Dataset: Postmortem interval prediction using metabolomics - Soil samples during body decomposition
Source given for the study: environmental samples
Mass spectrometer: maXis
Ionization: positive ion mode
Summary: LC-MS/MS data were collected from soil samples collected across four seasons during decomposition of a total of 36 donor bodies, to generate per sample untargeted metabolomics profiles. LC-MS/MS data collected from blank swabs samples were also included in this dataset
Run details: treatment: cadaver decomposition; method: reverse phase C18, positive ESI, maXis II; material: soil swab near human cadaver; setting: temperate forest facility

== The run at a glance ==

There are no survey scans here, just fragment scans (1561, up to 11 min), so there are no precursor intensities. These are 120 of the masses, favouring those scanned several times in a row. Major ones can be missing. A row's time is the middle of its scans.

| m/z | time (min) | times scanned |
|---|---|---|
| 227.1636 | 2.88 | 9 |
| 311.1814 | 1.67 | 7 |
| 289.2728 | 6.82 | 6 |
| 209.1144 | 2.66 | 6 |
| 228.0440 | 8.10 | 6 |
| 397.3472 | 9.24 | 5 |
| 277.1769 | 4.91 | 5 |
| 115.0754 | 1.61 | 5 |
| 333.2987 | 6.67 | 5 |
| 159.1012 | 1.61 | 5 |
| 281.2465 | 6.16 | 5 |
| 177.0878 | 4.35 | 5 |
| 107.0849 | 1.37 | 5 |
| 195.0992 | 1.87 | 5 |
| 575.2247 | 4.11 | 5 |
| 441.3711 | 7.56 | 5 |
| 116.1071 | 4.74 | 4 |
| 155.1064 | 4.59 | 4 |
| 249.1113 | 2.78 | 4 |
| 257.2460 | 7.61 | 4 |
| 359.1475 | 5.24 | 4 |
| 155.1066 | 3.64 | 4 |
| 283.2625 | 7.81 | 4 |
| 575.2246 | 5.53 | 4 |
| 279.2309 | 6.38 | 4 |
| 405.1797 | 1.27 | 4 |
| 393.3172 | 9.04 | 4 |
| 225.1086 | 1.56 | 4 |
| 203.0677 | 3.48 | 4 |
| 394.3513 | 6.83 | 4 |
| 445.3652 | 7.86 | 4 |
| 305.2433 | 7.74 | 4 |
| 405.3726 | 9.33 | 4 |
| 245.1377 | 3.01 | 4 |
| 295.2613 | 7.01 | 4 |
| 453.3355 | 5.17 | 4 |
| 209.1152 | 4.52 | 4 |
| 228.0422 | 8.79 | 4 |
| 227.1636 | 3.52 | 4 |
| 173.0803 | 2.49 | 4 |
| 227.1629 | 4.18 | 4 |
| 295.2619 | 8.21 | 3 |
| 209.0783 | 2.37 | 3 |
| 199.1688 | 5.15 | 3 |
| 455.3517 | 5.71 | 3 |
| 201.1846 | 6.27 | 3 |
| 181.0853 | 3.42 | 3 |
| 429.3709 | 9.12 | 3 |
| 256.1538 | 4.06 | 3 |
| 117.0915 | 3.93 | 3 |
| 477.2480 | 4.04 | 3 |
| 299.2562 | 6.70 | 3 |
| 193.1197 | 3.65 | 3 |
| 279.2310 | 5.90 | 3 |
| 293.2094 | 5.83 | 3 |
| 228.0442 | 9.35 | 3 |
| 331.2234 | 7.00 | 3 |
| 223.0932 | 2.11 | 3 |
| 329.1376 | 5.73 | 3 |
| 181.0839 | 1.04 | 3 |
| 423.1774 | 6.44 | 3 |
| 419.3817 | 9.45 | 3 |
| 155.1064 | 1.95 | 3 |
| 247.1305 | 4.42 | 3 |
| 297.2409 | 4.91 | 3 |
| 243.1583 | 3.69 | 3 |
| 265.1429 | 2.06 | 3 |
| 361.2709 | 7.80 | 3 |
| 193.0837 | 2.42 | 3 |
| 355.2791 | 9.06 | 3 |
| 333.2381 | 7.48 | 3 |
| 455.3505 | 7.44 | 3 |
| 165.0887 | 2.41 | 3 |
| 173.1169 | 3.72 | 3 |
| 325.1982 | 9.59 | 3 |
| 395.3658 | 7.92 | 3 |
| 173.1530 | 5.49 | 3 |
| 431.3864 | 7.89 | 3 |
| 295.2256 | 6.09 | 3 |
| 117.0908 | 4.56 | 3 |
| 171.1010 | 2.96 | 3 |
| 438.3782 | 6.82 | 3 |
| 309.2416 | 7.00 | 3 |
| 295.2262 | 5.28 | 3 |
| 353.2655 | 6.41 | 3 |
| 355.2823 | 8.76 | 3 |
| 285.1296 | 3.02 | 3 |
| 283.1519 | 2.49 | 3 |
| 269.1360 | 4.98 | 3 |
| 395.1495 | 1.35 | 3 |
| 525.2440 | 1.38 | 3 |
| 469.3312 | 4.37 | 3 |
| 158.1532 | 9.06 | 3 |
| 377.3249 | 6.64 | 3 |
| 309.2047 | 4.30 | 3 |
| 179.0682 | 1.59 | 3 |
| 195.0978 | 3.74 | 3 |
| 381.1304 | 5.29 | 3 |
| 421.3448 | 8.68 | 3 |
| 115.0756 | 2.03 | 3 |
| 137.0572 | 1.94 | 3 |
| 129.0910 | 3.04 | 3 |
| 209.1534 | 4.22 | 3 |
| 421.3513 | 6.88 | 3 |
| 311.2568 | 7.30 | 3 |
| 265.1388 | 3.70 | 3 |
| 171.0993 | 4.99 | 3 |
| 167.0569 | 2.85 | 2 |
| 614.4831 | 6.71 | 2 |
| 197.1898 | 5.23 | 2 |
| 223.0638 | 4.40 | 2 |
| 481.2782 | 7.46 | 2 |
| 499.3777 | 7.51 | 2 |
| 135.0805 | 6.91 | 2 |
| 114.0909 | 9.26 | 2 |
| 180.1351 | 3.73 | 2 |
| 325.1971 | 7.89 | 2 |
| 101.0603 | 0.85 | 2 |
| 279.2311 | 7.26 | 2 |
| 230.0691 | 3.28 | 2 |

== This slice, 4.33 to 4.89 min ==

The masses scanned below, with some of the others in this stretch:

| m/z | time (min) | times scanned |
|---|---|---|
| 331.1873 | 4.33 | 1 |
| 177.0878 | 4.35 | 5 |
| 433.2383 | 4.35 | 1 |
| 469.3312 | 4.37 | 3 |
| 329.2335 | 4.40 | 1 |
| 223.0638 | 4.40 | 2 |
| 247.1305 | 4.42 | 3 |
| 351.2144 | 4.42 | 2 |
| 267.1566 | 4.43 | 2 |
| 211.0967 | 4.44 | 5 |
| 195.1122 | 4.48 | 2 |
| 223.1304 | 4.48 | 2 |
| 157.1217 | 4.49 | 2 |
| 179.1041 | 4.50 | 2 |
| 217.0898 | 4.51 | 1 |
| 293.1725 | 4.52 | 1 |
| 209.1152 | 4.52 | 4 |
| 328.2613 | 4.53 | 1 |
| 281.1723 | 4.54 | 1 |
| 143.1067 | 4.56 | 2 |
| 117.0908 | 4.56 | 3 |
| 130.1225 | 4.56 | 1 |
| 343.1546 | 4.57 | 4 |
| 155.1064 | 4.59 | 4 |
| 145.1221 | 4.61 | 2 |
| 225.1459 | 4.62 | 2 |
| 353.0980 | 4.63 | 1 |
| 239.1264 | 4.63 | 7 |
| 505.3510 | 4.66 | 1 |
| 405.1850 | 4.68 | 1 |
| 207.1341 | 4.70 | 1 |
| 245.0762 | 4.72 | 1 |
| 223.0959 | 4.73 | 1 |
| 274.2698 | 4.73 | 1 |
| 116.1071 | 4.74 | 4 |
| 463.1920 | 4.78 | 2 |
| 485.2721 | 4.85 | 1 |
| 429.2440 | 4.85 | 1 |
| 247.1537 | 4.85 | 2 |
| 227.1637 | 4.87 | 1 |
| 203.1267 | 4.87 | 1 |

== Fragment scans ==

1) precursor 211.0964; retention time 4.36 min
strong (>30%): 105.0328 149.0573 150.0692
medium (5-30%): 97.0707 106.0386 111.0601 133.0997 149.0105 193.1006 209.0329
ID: Best ion formula, uncertain: C11H15O4+.

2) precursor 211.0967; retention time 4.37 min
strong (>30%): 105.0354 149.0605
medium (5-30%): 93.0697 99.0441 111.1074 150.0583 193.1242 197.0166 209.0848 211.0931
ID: Likely formula C11H14O4 ([M+H]+, ion C11H15O4+). This scan alone may not settle the call.
Peak formulas, by exact mass:
149.0605: C9H9O2+ loss of C2H6O2
99.0441: C5H7O2+
93.0697: C7H9+
Ranked candidates for C11H14O4 [M+H]+:
2-(2-Hydroxyethoxy)ethyl benzoate, O=C(OCCOCCO)c1ccccc1 (0.22)
2-(methoxymethoxy)ethyl benzoate, COCOCCOC(=O)c1ccccc1 (0.04)
not listed (0.74)

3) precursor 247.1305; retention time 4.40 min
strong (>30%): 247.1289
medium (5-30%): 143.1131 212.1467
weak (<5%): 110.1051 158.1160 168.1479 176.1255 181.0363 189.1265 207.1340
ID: Best ion formula, uncertain: C13H20NaO3+. This ion alone may not settle the call.

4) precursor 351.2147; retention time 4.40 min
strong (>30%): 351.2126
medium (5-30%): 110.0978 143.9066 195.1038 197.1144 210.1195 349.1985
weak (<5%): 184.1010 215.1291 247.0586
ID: Best ion formula, uncertain: C18H32NaO5+. This ion alone may not settle the call.

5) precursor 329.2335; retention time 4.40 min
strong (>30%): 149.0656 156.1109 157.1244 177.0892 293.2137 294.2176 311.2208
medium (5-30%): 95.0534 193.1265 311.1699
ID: Best ion formula, uncertain: C18H33O5+. This scan alone may not settle the call. Much of the strong signal is not assigned to this ion.

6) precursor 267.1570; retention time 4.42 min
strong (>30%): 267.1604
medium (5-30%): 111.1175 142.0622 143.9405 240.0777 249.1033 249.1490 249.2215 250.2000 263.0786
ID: Best ion formula, uncertain: C15H23O4+. This scan alone may not settle the call.

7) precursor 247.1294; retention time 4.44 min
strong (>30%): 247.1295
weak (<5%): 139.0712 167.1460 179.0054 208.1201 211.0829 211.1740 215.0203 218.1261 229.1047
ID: Best ion formula, uncertain: C13H20NaO3+. This ion alone may not settle the call.

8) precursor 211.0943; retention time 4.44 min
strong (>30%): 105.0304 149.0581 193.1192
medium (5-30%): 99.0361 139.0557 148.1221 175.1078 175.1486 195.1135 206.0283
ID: Best ion formula, uncertain: C11H15O4+. This scan alone may not settle the call.

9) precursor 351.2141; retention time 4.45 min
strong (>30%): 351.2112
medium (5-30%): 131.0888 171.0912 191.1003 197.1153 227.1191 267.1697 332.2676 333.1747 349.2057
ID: Best ion formula, uncertain: C18H32NaO5+. This ion alone may not settle the call.

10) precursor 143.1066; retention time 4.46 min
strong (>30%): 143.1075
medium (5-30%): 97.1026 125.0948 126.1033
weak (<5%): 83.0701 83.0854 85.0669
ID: Likely formula C8H14O2 ([M+H]+, ion C8H15O2+).
Peak formulas, by exact mass:
143.1075: C8H15O2+ precursor
125.0948: C8H13O+ loss of H2O
97.1026: C7H13+ loss of CH2O2
83.0854: C6H11+ loss of C2H4O2
Ranked candidates for C8H14O2 [M+H]+:
CCCC1CCCC(=O)O1 (0.20)
gamma-Octanolactone, CCCCC1CCC(=O)O1 (0.12)
not listed (0.68)

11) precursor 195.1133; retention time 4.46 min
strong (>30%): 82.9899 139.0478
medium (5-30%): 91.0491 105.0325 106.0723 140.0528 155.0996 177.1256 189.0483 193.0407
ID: Likely formula C8H19O3P ([M+H]+, ion C8H20O3P+). This scan alone may not settle the call.
Peak formulas, by exact mass:
82.9899: H4O3P+
Ranked candidates for C8H19O3P [M+H]+:
dibutyl hydrogen phosphite, CCCCOP(O)OCCCC (0.10)
not listed (0.90)

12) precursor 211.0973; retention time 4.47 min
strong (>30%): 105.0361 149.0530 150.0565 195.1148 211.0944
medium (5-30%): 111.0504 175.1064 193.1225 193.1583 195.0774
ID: Best ion formula, uncertain: C11H15O4+. This scan alone may not settle the call. Much of the strong signal is not assigned to this ion.

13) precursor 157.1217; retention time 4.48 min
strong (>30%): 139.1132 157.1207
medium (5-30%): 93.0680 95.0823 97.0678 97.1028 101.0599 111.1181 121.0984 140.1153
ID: Likely formula C9H16O2 ([M+H]+, ion C9H17O2+). This scan alone may not settle the call.
Peak formulas, by exact mass:
157.1207: C9H17O2+ precursor
139.1132: C9H15O+ loss of H2O
111.1181: C8H15+ loss of CH2O2
101.0599: C5H9O2+ loss of C4H8
97.1028: C7H13+ loss of C2H4O2
93.0680: C7H9+
Ranked candidates for C9H16O2 [M+H]+:
Delta-nonalactone, CCCCC1CCCC(=O)O1 (0.13)
not listed (0.87)

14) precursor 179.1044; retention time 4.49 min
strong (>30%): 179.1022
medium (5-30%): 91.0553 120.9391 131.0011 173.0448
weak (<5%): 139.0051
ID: Comes out with scan 13, and the two masses fit one molecule, C9H16O2, as [M+H]+ there and [M+Na]+ here. The ion is then C9H16NaO2+.

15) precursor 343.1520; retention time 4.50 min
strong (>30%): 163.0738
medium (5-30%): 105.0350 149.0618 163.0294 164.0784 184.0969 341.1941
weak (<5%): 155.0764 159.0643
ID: Tentatively Di(propylene glycol) dibenzoate, CC(COCC(C)OC(=O)c1ccccc1)OC(=O)c1ccccc1 (C20H22O5, [M+H]+).
Peak formulas, by exact mass:
163.0738: C10H11O2+
159.0643: C7H11O4+
105.0350: C7H5O+
Ranked candidates for C20H22O5 [M+H]+:
Di(propylene glycol) dibenzoate, CC(COCC(C)OC(=O)c1ccccc1)OC(=O)c1ccccc1 (0.54)
2-(2-benzoyloxypropoxy)propyl benzoate, CC(COC(=O)c1ccccc1)OCC(C)OC(=O)c1ccccc1 (0.08)
3-(3-benzoyloxypropoxy)propyl benzoate, O=C(OCCCOCCCOC(=O)c1ccccc1)c1ccccc1 (0.07)
not listed (0.31)

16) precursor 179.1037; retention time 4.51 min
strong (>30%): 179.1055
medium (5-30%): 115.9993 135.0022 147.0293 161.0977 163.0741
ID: Comes out with scan 13, and the two masses fit one molecule, C9H16O2, as [M+H]+ there and [M+Na]+ here. That would make the ion C9H16NaO2+.

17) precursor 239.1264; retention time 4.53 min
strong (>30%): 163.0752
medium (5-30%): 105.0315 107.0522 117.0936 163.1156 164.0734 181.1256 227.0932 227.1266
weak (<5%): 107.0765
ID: Likely formula C13H18O4 ([M+H]+, ion C13H19O4+). This scan alone may not settle the call.
Peak formulas, by exact mass:
163.0752: C10H11O2+ loss of C3H8O2

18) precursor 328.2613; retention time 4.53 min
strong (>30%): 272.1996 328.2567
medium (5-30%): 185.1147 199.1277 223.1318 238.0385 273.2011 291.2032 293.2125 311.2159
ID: Neutral losses: C4H8 to 272.1996. No confident formula. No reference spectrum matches.

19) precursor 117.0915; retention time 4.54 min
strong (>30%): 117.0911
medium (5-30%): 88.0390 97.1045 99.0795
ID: Best ion formula, uncertain: C6H13O2+. Possibly formed in the source.

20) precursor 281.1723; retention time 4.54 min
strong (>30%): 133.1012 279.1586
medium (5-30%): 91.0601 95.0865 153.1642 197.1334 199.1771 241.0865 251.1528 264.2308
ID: Fragments with one fitting formula: 153.1642 C11H21+, 95.0865 C7H11+. Candidate ion formulas, none certain: C16H25O4+, score 0.12. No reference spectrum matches.

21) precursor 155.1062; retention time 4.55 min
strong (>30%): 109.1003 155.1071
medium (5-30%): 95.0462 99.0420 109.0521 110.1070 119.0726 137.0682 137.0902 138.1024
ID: Likely formula C9H14O2 ([M+H]+, ion C9H15O2+). This scan alone may not settle the call.
Peak formulas, by exact mass:
155.1071: C9H15O2+ precursor
109.1003: C8H13+ loss of CH2O2
Ranked candidates for C9H14O2 [M+H]+:
2-nonen-4-olide, CCCCCC1C=CC(=O)O1 (0.39)
2-butan-2-yl-2,3-dihydropyran-6-one, CCC(C)C1CC=CC(=O)O1 (0.05)
2-butyl-3-methyl-2H-furan-5-one, CCCCC1OC(=O)C=C1C (0.03)
not listed (0.53)

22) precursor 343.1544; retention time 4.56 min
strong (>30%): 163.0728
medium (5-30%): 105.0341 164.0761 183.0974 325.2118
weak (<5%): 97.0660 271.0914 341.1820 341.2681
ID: Best ion formula, uncertain: C20H23O5+. Much of the strong signal is not assigned to this ion.

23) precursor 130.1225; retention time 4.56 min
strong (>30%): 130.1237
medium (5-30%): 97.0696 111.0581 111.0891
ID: Best ion formula, uncertain: C7H16NO+.

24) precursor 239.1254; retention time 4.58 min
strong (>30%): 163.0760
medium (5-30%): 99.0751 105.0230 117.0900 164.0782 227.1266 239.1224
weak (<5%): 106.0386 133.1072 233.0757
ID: Likely formula C13H18O4 ([M+H]+, ion C13H19O4+). Class: Benzene and substituted derivatives. This scan alone may not settle the call.
Peak formulas, by exact mass:
163.0760: C10H11O2+ loss of C3H8O2
117.0900: C6H13O2+

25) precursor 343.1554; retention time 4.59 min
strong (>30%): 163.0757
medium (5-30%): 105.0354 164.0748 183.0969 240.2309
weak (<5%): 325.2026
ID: Likely Di(propylene glycol) dibenzoate, CC(COCC(C)OC(=O)c1ccccc1)OC(=O)c1ccccc1 (C20H22O5, [M+H]+). This scan alone may not settle the call.
Peak formulas, by exact mass:
163.0757: C10H11O2+
Ranked candidates for C20H22O5 [M+H]+:
Di(propylene glycol) dibenzoate, CC(COCC(C)OC(=O)c1ccccc1)OC(=O)c1ccccc1 (0.73)
2-(2-benzoyloxypropoxy)propyl benzoate, CC(COC(=O)c1ccccc1)OCC(C)OC(=O)c1ccccc1 (0.03)
not listed (0.24)

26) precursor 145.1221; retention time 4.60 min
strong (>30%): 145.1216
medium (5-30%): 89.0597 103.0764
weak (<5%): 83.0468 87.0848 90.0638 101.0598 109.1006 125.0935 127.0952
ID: Likely formula C8H16O2 ([M+H]+, ion C8H17O2+). This scan alone may not settle the call.
Peak formulas, by exact mass:
145.1216: C8H17O2+ precursor
109.1006: C8H13+ loss of 2 H2O
103.0764: C5H11O2+ loss of C3H6
101.0598: C5H9O2+ loss of C3H8
Ranked candidates for C8H16O2 [M+H]+:
octanoate, CCCCCCCC(=O)O (0.21)
6-Methylheptanoic acid, CC(C)CCCCC(=O)O (0.05)
Methyl heptanoate, CCCCCCC(=O)OC (0.04)
not listed (0.70)

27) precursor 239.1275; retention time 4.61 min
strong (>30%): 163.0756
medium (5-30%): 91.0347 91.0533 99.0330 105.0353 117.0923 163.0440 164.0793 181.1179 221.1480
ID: Likely formula C13H18O4 ([M+H]+, ion C13H19O4+).
Peak formulas, by exact mass:
163.0756: C10H11O2+ loss of C3H8O2
117.0923: C6H13O2+
105.0353: C7H5O+
91.0533: C7H7+
Ranked candidates for C13H18O4 [M+H]+:
1-(2-hydroxypropoxy)propan-2-yl benzoate, CC(O)COCC(C)OC(=O)c1ccccc1 (0.29)
1-(1-hydroxypropan-2-yloxy)propan-2-yl benzoate, CC(CO)OCC(C)OC(=O)c1ccccc1 (0.07)
not listed (0.64)

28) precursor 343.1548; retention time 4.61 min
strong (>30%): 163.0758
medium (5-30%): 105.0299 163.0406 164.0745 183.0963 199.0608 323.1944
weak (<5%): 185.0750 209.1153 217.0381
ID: Tentatively Di(propylene glycol) dibenzoate, CC(COCC(C)OC(=O)c1ccccc1)OC(=O)c1ccccc1 or a related isomer (C20H22O5, [M+H]+).
Peak formulas, by exact mass:
209.1153: C12H17O3+
199.0608: C9H11O5+
163.0758: C10H11O2+
163.0406: C9H7O3+
Ranked candidates for C20H22O5 [M+H]+:
Di(propylene glycol) dibenzoate, CC(COCC(C)OC(=O)c1ccccc1)OC(=O)c1ccccc1 (0.43)
2-(2-benzoyloxypropoxy)propyl benzoate, CC(COC(=O)c1ccccc1)OCC(C)OC(=O)c1ccccc1 (0.09)
3-(3-benzoyloxypropoxy)propyl benzoate, O=C(OCCCOCCCOC(=O)c1ccccc1)c1ccccc1 (0.05)
not listed (0.43)

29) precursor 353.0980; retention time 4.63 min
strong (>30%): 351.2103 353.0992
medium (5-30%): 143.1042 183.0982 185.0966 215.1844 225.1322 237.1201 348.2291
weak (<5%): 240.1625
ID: Best ion formula, uncertain: C18H18NaO6+. This ion alone may not settle the call.

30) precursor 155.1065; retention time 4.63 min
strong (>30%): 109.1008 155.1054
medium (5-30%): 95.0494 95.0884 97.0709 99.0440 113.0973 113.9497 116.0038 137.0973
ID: Likely formula C9H14O2 ([M+H]+, ion C9H15O2+).
Peak formulas, by exact mass:
155.1054: C9H15O2+ precursor
137.0973: C9H13O+ loss of H2O
113.0973: C7H13O+ loss of C2H2O
109.1008: C8H13+ loss of CH2O2
99.0440: C5H7O2+ loss of C4H8
95.0494: C6H7O+ loss of C3H8O
Ranked candidates for C9H14O2 [M+H]+:
4-methyl-2-propan-2-yl-2,3-dihydropyran-6-one, CC1=CC(=O)OC(C(C)C)C1 (0.38)
2-nonen-4-olide, CCCCCC1C=CC(=O)O1 (0.16)
2-butan-2-yl-2,3-dihydropyran-6-one, CCC(C)C1CC=CC(=O)O1 (0.04)
2-butyl-3-methyl-2H-furan-5-one, CCCCC1OC(=O)C=C1C (0.03)
2-(3-methylcyclohexen-1-yl)acetic acid, CC1C=C(CC(=O)O)CCC1 (0.03)
not listed (0.36)

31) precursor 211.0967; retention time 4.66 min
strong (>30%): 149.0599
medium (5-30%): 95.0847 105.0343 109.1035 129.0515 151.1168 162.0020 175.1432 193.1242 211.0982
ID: Likely 2-(2-Hydroxyethoxy)ethyl benzoate, O=C(OCCOCCO)c1ccccc1 (C11H14O4, [M+H]+). This scan alone may not settle the call.
Peak formulas, by exact mass:
211.0982: C11H15O4+ precursor
149.0599: C9H9O2+ loss of C2H6O2
105.0343: C7H5O+ benzoyl
95.0847: C7H11+
Ranked candidates for C11H14O4 [M+H]+:
2-(2-Hydroxyethoxy)ethyl benzoate, O=C(OCCOCCO)c1ccccc1 (0.77)
not listed (0.23)

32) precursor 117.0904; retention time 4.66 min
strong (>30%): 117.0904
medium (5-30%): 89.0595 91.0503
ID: Best ion formula, uncertain: C6H13O2+. Possibly formed in the source.

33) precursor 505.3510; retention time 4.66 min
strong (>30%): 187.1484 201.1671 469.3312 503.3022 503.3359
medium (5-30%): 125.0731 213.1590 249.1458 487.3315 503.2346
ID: Ion formula C30H49O6+; adduct and structure open.

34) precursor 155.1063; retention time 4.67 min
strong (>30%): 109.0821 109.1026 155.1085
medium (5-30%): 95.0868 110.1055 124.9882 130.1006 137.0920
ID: Likely formula C9H14O2 ([M+H]+, ion C9H15O2+). This scan alone may not settle the call.
Peak formulas, by exact mass:
109.1026: C8H13+ loss of CH2O2
95.0868: C7H11+ loss of C2H4O2
Ranked candidates for C9H14O2 [M+H]+:
2-nonen-4-olide, CCCCCC1C=CC(=O)O1 (0.35)
2-butan-2-yl-2,3-dihydropyran-6-one, CCC(C)C1CC=CC(=O)O1 (0.04)
not listed (0.61)

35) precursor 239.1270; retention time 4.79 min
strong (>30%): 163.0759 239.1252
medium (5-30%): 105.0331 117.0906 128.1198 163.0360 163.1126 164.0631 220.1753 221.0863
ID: Best ion formula, uncertain: C13H19O4+.
Peak formulas, by exact mass:
239.1252: C13H19O4+ precursor
163.1126: C11H15O+ loss of C2H4O3
163.0759: C10H11O2+ loss of C3H8O2
117.0906: C6H13O2+
105.0331: C7H5O+
Ranked candidates for C13H18O4 [M+H]+:
1-(1-hydroxypropan-2-yloxy)propan-2-yl benzoate, CC(CO)OCC(C)OC(=O)c1ccccc1 (0.06)
1-(2-hydroxypropoxy)propan-2-yl benzoate, CC(O)COCC(C)OC(=O)c1ccccc1 (0.04)
not listed (0.90)

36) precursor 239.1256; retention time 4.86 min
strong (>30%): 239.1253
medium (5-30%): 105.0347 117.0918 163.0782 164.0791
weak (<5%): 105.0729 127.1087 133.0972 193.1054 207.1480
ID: Ion formula C13H19O4+; adduct and structure open. This scan alone may not settle the call.

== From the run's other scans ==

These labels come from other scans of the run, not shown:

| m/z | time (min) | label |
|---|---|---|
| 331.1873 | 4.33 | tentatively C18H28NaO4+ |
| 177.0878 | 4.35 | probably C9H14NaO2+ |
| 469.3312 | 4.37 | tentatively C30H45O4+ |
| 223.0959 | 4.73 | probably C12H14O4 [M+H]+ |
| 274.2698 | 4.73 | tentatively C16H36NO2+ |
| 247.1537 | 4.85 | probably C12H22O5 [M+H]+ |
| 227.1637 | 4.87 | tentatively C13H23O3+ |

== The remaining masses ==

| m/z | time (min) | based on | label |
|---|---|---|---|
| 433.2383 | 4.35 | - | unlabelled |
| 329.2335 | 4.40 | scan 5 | tentatively C18H33O5+ (the spectrum may be mixed) |
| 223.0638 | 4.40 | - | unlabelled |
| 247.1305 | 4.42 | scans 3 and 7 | tentatively C13H20NaO3+ |
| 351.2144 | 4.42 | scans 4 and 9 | tentatively C18H32NaO5+ |
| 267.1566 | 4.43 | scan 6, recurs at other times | tentatively C15H23O4+ (perhaps background, or a peak's tail) |
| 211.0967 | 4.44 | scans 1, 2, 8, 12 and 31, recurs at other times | likely 2-(2-Hydroxyethoxy)ethyl benzoate, C11H14O4 [M+H]+, usually a lab contaminant (perhaps background, or a peak's tail) |
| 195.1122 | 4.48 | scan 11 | probably C8H19O3P [M+H]+ |
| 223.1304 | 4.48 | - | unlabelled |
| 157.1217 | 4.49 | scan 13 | probably C9H16O2 [M+H]+ |
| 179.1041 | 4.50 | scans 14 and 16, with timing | probably [M+Na]+ of the molecule that gives 157.1217 (C9H16O2) |
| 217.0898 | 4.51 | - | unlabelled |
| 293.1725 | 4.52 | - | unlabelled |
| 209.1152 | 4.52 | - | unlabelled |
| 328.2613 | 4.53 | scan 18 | unlabelled |
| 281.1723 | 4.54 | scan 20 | unlabelled |
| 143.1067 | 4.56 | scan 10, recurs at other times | probably C8H14O2 [M+H]+ (perhaps background, or a peak's tail) |
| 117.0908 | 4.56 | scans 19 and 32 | tentatively C6H13O2+ |
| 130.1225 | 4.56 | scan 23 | tentatively C7H16NO+ |
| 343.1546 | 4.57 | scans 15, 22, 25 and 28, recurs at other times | likely Di(propylene glycol) dibenzoate, C20H22O5 [M+H]+, usually a lab contaminant (perhaps background, or a peak's tail) |
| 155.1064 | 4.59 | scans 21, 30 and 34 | probably C9H14O2 [M+H]+ |
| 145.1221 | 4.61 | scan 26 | probably C8H16O2 [M+H]+ |
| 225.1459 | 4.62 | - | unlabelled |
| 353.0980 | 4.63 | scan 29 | tentatively C18H18NaO6+ |
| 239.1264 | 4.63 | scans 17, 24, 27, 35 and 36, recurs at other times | probably C13H18O4 [M+H]+ (perhaps background, or a peak's tail) |
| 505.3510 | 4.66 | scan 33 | probably C30H49O6+ |
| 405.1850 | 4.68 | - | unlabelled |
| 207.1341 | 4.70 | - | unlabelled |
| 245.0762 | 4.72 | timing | probably [M+Na]+ of the molecule that gives 223.0959 (C12H14O4) |
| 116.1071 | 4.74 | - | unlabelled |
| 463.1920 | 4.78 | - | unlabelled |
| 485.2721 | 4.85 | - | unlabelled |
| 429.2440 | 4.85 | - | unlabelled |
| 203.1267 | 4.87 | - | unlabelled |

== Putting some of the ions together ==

- At 4.49 min, 2 masses probably come from one molecule, C9H16O2: 157.1217 [M+H]+ and 179.1041 [M+Na]+.
- At 4.73 min, 2 masses probably come from one molecule, C12H14O4: 223.0959 [M+H]+ and 245.0762 [M+Na]+.